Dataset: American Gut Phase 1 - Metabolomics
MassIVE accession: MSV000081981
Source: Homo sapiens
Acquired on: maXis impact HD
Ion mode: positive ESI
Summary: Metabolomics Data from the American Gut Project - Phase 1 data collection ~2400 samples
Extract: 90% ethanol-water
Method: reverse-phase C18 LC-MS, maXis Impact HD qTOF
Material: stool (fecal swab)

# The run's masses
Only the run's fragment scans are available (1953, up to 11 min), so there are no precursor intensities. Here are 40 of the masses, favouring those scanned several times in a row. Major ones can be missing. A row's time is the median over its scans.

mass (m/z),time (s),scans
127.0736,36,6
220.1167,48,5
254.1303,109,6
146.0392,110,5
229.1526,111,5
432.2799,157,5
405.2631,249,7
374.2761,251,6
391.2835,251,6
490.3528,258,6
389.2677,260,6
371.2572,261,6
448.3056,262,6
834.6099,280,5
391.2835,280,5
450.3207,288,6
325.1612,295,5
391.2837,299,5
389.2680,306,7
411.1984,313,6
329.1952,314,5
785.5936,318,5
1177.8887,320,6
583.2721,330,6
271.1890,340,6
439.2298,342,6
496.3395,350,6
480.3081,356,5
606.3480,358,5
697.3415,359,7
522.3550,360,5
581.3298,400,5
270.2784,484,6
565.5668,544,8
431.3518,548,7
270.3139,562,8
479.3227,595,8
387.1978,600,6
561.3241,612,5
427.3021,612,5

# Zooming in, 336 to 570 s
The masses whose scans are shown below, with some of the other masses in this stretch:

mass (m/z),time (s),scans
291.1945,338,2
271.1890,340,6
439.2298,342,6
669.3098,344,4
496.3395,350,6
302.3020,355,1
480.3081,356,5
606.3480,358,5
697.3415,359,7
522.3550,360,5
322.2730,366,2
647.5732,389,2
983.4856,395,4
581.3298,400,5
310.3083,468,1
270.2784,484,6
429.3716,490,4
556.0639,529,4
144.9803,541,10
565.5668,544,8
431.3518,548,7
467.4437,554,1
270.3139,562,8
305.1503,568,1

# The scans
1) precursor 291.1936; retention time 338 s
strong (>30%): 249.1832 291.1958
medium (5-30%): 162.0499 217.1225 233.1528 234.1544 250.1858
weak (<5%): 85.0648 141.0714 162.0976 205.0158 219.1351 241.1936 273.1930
Ion C18H27O3+, likely [M+H]+ of C18H26O3; structure open. A better scan would help confirm this. Estimated probability 0.74.
Candidates for C18H26O3 [M+H]+, with the chance of each: Octinoxate, CCCCC(CC)COC(=O)C=Cc1ccc(OC)cc1 (28%); COc1cc(C)c(OC(C)=O)c2c1C(C)CCC2C(C)C (4%); none of these (68%)

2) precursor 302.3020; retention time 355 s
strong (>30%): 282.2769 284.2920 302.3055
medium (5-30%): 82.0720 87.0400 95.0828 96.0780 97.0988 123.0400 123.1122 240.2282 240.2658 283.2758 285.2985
Losses from the precursor: H2O to 284.2920.

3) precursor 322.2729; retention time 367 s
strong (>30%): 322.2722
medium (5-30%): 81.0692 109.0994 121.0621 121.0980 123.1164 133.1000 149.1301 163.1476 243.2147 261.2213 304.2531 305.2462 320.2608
A weak lead: NAE 18:3, C20H35NO2, [M+H]+.

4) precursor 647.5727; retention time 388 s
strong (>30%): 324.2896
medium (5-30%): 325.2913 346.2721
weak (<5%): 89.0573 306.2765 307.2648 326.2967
Best ion formula, uncertain: C40H75N2O4+. Estimated probability 0.62.

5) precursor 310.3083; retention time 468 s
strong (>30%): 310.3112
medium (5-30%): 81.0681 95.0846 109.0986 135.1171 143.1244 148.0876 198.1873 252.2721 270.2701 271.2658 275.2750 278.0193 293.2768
Best ion formula, uncertain: C20H40NO+. A better scan would help confirm this.

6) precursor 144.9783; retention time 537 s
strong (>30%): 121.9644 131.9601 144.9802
Likely inorganic or metal-containing ion. Estimated probability 0.80.

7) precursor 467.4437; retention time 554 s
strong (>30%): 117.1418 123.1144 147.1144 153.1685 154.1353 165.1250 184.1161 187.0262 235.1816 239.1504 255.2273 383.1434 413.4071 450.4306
Best ion formula, uncertain: C30H59O3+. A better scan would help confirm this.

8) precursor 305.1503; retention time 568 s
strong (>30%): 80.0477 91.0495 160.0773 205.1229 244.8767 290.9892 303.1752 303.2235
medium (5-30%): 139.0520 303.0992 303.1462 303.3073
Best ion formula, uncertain: C16H22ClN4+. A better scan would help confirm this.

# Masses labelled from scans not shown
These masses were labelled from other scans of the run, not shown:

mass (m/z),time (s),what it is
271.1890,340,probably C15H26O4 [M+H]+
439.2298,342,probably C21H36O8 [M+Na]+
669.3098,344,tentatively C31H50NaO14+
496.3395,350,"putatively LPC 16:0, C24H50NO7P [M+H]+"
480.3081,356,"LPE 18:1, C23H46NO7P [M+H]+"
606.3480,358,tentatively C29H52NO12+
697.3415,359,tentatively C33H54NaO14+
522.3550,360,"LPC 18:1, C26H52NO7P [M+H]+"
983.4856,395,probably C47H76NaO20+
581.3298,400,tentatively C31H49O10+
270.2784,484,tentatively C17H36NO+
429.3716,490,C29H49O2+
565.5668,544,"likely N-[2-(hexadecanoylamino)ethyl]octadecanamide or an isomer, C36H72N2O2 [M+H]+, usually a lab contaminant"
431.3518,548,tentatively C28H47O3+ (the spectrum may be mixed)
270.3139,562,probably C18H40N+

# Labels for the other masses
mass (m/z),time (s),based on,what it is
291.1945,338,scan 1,probably C18H26O3 [M+H]+
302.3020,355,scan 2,unassigned
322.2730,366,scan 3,"tentatively NAE 18:3, C20H35NO2 [M+H]+"
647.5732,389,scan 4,tentatively C40H75N2O4+
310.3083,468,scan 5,tentatively C20H40NO+
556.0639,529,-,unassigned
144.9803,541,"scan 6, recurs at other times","probably an inorganic or metal-containing ion (perhaps background, or a peak's tail)"
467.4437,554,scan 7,tentatively C30H59O3+
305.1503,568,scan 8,tentatively C16H22ClN4+